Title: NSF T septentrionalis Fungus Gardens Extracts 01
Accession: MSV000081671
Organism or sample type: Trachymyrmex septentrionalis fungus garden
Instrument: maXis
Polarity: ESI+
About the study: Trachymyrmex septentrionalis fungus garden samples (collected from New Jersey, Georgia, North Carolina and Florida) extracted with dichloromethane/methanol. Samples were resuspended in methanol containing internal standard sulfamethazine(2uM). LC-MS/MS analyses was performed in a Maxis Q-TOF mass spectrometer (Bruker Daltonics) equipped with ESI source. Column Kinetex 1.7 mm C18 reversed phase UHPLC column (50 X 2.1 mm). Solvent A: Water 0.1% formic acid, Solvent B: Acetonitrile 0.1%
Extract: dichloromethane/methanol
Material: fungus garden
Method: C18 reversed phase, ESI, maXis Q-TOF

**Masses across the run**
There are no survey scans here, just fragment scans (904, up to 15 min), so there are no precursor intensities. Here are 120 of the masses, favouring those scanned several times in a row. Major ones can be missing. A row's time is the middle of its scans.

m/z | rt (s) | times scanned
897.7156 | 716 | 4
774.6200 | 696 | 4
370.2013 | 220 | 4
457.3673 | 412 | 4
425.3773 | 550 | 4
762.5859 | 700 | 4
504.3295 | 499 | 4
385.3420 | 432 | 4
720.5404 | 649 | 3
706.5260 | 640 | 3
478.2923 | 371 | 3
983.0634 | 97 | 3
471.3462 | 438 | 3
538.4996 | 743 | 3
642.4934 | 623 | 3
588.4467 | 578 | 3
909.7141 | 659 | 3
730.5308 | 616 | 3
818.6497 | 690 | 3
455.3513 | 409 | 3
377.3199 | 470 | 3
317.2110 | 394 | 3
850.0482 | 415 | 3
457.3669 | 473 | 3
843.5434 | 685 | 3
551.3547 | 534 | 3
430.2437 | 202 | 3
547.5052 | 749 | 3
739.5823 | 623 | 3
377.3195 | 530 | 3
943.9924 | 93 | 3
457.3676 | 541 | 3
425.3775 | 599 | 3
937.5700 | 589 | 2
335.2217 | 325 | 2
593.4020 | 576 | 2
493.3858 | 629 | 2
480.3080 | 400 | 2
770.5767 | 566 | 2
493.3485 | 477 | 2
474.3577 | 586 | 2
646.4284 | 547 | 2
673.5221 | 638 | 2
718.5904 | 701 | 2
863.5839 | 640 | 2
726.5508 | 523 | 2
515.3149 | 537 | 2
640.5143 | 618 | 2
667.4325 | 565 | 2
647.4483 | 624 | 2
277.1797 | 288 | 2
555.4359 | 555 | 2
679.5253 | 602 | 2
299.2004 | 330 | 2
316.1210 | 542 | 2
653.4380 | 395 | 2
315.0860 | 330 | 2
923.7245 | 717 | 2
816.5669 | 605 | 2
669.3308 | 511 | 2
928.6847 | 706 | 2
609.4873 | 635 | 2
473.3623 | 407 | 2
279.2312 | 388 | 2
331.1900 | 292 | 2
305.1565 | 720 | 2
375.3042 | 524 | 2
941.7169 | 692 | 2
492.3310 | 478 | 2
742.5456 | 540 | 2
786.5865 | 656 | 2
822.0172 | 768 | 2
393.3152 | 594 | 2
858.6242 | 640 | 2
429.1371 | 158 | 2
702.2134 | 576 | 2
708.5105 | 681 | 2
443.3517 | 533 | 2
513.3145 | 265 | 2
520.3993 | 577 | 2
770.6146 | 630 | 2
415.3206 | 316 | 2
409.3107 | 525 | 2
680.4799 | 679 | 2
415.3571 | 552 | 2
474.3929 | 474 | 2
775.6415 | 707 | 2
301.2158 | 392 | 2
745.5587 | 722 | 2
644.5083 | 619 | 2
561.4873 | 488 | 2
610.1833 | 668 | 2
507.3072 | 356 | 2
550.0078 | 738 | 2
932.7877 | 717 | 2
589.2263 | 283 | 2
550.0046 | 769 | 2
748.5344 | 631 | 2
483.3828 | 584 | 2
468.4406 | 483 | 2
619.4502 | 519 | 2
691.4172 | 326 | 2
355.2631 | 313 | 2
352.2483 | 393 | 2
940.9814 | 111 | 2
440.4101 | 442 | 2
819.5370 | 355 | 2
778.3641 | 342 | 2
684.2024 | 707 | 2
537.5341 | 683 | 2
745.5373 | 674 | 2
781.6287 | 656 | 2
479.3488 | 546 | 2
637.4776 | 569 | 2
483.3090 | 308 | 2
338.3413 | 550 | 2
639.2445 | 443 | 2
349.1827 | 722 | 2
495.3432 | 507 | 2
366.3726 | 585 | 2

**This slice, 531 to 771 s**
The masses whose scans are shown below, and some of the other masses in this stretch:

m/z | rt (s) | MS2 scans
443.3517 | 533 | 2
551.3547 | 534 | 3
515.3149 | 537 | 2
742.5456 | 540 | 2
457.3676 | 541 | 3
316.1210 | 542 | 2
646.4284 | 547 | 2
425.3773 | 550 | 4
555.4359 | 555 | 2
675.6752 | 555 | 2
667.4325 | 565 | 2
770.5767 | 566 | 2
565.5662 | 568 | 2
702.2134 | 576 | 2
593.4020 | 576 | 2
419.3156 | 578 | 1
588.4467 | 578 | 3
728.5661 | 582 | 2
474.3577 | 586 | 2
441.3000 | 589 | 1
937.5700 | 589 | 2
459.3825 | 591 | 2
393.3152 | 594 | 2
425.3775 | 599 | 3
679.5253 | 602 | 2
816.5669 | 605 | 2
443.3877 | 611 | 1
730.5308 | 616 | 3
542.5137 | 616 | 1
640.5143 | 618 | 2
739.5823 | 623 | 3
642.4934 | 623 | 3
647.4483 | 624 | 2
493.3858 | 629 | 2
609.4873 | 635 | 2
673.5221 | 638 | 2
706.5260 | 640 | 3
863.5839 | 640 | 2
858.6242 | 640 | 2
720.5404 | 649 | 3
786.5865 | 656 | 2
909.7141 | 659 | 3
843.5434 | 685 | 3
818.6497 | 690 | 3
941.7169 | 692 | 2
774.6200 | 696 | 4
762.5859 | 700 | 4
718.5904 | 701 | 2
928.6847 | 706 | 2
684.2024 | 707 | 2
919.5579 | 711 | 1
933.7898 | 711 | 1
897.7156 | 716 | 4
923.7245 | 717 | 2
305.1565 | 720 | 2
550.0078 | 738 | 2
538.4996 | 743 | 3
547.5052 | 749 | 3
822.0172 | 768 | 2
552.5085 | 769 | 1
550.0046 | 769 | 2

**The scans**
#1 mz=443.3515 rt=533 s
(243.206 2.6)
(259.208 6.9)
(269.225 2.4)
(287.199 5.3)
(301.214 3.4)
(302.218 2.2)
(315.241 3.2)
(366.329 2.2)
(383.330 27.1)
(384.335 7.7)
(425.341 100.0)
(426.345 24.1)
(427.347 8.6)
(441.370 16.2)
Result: Likely formula C29H46O3 ([M+H]+, ion C29H47O3+). (p = 0.86).
Fragment ions:
287.199 C19H27O2+ (C10H20O lost)
383.330 C27H43O+ (C2H4O2 lost)
425.341 C29H45O2+ (H2O lost)

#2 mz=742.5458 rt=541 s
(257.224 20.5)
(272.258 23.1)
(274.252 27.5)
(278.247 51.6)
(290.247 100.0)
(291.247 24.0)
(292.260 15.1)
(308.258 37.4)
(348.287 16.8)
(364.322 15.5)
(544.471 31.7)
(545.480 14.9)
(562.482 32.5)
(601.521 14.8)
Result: Lipid HexCer 35:3;O4 (C41H75NO10, [M+H]+); chains and positions are not fixed. (p = 0.91).
Fragment ions:
272.258 C16H34NO2+
274.252 C19H32N+
278.247 C18H32NO+
290.247 C19H32NO+
308.258 C19H34NO2+
364.322 C23H42NO2+
544.471 C35H62NO3+ (C6H14O7 lost)
545.480 C35H63NO3+•
562.482 C35H64NO4+ (C6H12O6 lost)
601.521 C39H69O4+ (C2H7NO6 lost)

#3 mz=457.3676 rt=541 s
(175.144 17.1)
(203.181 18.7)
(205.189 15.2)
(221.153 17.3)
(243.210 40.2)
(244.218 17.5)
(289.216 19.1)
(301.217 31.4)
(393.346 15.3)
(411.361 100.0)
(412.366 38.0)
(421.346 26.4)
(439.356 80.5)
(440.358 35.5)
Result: The ion is C30H49O3+. (p = 1.00).
Structure candidates for C30H48O3 [M+H]+, most likely first:
Betulinic Acid, C=C(C)C1CCC2(C(=O)O)CCC3(C)C(CCC4C5(C)CCC(O)C(C)(C)C5CCC43C)C12, p=6%
Katonic acid, CC1(C(=O)O)CCC2(C)CCC3(C)C(=CCC4C5(C)CCC(O)C(C)(C)C5CCC43C)C2C1, p=4%
Oleanolic acid, CC1(C)CCC2(C(=O)O)CCC3(C)C(=CCC4C5(C)CCC(O)C(C)(C)C5CCC43C)C2C1, p=3%
other, p=87%
Fragment ions:
221.153 C14H21O2+
243.210 C18H27+
244.218 C18H28+•
289.216 C19H29O2+ (C11H20O lost)
301.217 C20H29O2+ (C10H20O lost)
411.361 C29H47O+ (CH2O2 lost)
421.346 C30H45O+ (2 H2O lost)
439.356 C30H47O2+ (H2O lost)

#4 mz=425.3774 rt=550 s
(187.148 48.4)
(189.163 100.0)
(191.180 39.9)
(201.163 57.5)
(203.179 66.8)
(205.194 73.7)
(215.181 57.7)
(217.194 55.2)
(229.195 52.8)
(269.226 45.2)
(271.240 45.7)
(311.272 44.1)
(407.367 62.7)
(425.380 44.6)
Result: The ion is C30H49O+. (p = 1.00).
Fragment ions:
187.148 C14H19+
189.163 C14H21+
191.180 C14H23+
201.163 C15H21+
203.179 C15H23+
229.195 C17H25+ (C13H24O lost)
269.226 C20H29+ (C10H20O lost)
311.272 C23H35+ (C7H14O lost)
407.367 C30H47+ (H2O lost)
425.380 C30H49O+ (precursor)

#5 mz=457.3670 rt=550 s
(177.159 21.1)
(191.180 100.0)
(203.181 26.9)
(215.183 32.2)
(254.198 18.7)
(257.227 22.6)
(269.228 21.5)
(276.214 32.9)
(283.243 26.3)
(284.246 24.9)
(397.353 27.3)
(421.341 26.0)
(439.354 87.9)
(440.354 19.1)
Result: Likely formula C30H48O3 ([M+H]+, ion C30H49O3+).

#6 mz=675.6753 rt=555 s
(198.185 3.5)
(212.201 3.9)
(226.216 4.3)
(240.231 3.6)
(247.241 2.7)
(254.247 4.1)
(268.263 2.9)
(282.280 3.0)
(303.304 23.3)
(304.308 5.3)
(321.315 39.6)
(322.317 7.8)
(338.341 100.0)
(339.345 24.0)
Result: The ion is C44H87N2O2+. (p = 1.00). Likely class: Fatty Acyls.
Fragment ions:
226.216 C14H28NO+
254.247 C16H32NO+
303.304 C22H39+
321.315 C22H41O+
338.341 C22H44NO+

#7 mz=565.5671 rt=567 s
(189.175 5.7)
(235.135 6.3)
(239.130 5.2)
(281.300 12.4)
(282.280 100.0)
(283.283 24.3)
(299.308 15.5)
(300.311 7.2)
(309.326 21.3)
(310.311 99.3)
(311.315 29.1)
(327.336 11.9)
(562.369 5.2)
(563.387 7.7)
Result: Likely formula C36H72N2O2 ([M+H]+, ion C36H73N2O2+). (p = 0.91).
Structure candidates for C36H72N2O2 [M+H]+, most likely first:
N-[2-(hexadecanoylamino)ethyl]octadecanamide, CCCCCCCCCCCCCCCCCC(=O)NCCNC(=O)CCCCCCCCCCCCCCC, p=59%
other, p=41%
Fragment ions:
282.280 C18H36NO+
309.326 C20H41N2+
310.311 C20H40NO+
327.336 C20H43N2O+

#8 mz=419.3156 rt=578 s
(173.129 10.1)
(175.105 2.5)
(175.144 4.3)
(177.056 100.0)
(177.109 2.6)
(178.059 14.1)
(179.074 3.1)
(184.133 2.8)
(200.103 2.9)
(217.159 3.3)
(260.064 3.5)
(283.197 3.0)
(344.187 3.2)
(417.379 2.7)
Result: Best ion formula, uncertain: C26H43O4+.

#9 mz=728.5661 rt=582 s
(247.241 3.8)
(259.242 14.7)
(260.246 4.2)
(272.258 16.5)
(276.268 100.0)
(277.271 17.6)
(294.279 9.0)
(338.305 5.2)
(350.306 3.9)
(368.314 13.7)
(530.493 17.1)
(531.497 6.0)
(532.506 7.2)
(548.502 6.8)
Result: Lipid HexCer 35:2;O3 (C41H77NO9, [M+H]+); chains and positions are not fixed. (p = 0.96).
Fragment ions:
259.242 C19H31+
272.258 C16H34NO2+
276.268 C19H34N+
294.279 C19H36NO+
338.305 C21H40NO2+
368.314 C22H42NO3+
530.493 C35H64NO2+ (C6H14O7 lost)
548.502 C35H66NO3+ (C6H12O6 lost)

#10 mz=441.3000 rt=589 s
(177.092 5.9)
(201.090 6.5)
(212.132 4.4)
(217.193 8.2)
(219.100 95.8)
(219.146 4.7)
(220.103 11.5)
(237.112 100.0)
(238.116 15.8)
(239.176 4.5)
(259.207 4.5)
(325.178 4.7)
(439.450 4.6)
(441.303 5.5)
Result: Best ion formula, uncertain: C28H41O4+.

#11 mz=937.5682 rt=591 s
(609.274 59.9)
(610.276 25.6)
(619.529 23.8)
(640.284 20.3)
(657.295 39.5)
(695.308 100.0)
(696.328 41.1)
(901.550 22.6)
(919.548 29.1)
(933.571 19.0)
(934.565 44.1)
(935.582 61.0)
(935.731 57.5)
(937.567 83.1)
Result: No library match. No confident formula. Precursor loses 2 H2O to 901.550.

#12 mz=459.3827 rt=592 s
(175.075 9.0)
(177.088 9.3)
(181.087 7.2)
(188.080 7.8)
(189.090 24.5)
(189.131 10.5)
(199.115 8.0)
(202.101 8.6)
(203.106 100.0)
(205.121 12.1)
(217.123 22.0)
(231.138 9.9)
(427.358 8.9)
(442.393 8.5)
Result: The ion is C30H51O3+. (p = 0.93).
Fragment ions:
175.075 C11H11O2+
189.090 C12H13O2+
203.106 C13H15O2+
205.121 C13H17O2+
217.123 C14H17O2+
231.138 C15H19O2+
427.358 C29H47O2+ (CH4O lost)

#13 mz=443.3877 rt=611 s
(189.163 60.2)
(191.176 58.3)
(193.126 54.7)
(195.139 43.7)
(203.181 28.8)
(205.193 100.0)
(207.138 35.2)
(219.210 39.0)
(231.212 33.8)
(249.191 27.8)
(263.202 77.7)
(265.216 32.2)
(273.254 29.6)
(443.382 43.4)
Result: The ion is C30H51O2+. Much of the strong signal is not assigned to this ion.

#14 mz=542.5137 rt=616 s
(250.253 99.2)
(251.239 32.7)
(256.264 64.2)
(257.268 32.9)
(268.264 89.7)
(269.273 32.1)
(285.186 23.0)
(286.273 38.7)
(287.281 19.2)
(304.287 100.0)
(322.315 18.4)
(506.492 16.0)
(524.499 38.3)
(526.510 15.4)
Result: The ion is C33H68NO4+.

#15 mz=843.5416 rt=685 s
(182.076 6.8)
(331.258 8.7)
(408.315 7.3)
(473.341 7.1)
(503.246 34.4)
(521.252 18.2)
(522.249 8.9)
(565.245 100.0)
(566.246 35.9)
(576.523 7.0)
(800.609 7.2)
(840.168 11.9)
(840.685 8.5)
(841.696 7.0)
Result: Best ion formula, uncertain: C53H71N4O5+. (p = 0.57). Likely class: Tetrapyrroles and derivatives.
Structure candidates for C53H70N4O5 [M+H]+, most likely first:
C=CC1=C(C)c2cc3[nH]c(c4c5[nH]c(cc6nc(cc1n2)C(C)=C6CC)c(C)c5C(=O)OC4=O)C(CCC(=O)OCC=C(C)CCCC(C)CCCC(C)CCCC(C)C)C3C, p=13%
other, p=87%
Fragment ions:
331.258 C17H35N2O4+
473.341 C33H45O2+
521.252 C32H33N4O3+
565.245 C33H33N4O5+

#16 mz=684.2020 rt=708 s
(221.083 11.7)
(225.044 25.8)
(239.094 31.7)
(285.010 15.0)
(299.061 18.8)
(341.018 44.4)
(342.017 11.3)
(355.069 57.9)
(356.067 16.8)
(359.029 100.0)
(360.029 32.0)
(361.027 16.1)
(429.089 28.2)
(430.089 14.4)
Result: Likely siloxane background ion. (p = 0.95)

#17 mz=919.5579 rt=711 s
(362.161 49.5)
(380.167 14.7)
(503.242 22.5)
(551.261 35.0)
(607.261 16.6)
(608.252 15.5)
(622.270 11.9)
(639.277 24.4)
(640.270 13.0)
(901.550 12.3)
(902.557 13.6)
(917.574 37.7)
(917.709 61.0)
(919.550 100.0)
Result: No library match. No confident formula. Precursor loses H2O to 901.550.

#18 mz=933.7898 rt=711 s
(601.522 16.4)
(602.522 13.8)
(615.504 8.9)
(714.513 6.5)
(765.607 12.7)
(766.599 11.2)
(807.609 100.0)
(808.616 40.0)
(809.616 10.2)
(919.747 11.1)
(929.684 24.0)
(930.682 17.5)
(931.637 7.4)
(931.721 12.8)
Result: Best ion formula, uncertain: C61H105O6+. Much of the strong signal is not assigned to this ion.

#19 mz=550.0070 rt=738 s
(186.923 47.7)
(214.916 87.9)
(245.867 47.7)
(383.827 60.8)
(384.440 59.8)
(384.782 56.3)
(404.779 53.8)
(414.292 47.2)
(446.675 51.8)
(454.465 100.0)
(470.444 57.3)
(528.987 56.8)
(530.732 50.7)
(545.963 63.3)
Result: Likely inorganic or metal-containing ion. (p = 0.65)

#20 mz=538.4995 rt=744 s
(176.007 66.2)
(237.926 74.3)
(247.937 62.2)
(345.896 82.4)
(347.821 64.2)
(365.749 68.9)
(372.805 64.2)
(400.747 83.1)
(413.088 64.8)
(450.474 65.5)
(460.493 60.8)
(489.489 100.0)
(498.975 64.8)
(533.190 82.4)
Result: Likely inorganic or metal-containing ion. (p = 0.65)

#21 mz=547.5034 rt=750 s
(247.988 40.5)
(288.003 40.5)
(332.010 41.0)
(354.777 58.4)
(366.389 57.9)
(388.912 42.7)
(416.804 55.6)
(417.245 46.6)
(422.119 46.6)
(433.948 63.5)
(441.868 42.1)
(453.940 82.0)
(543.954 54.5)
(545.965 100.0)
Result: Likely inorganic or metal-containing ion. (p = 0.65)

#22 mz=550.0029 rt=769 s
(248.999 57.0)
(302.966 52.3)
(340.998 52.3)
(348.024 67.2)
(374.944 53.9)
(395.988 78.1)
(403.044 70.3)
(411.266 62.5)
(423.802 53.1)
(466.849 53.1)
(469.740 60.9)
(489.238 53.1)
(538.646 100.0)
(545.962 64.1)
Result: Likely inorganic or metal-containing ion. (p = 0.65)

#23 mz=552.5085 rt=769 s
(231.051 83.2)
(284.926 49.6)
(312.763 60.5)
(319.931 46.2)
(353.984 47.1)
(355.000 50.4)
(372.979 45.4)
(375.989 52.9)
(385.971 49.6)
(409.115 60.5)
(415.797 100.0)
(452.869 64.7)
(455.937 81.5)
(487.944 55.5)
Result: Likely inorganic or metal-containing ion. (p = 0.65)

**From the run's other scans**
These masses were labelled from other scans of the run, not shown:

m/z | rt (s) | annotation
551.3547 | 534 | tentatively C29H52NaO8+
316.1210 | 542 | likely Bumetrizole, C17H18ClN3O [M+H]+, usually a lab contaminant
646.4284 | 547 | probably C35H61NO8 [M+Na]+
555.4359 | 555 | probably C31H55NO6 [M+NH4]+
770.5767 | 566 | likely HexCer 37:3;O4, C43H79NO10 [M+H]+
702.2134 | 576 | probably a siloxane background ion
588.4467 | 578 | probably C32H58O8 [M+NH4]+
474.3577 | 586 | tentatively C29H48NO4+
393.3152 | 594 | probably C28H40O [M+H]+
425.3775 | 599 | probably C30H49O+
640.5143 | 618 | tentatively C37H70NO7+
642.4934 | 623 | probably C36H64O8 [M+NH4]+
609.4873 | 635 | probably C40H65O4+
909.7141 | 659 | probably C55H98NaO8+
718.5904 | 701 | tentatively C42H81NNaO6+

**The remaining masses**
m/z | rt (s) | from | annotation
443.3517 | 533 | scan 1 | probably C29H46O3 [M+H]+
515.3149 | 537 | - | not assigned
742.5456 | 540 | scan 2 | HexCer 35:3;O4, C41H75NO10 [M+H]+
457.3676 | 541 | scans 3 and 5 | probably C30H48O3 [M+H]+
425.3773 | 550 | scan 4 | C30H49O+
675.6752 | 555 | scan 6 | C44H87N2O2+
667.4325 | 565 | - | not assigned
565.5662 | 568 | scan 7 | probably C36H72N2O2 [M+H]+
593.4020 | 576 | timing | probably [M+Na]+ of the molecule that gives 588.4467 (C32H58O8)
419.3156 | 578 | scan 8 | tentatively C26H43O4+
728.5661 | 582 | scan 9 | HexCer 35:2;O3, C41H77NO9 [M+H]+
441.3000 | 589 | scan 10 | tentatively C28H41O4+
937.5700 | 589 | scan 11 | not assigned
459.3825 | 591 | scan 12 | C30H51O3+
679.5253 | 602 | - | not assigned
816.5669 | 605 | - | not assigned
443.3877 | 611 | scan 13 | probably C30H51O2+ (the spectrum may be mixed)
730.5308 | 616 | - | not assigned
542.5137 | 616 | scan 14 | probably C33H68NO4+
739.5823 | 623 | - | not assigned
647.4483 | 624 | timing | probably [M+Na]+ of the molecule that gives 642.4934 (C36H64O8)
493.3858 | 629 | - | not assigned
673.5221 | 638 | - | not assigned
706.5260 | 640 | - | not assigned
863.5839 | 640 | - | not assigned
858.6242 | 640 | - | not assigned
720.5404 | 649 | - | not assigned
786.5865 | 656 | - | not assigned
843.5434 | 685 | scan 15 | tentatively C53H71N4O5+
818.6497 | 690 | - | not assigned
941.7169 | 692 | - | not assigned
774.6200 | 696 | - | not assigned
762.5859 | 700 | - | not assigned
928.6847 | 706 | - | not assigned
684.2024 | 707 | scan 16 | probably a siloxane background ion
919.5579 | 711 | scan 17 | not assigned
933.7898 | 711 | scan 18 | tentatively C61H105O6+ (the spectrum may be mixed)
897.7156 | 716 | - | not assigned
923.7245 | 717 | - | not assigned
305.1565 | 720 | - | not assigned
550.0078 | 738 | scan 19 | probably an inorganic or metal-containing ion
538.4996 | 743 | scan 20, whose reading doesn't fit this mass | not assigned
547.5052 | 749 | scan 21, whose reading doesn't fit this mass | not assigned
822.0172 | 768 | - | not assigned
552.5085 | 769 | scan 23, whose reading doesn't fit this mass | not assigned
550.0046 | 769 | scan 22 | probably an inorganic or metal-containing ion

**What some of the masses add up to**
- At 578 s, 2 masses probably come from one molecule, C32H58O8: 588.4467 [M+NH4]+ and 593.4020 [M+Na]+.
- At 623 s, 2 masses probably come from one molecule, C36H64O8: 642.4934 [M+NH4]+ and 647.4483 [M+Na]+.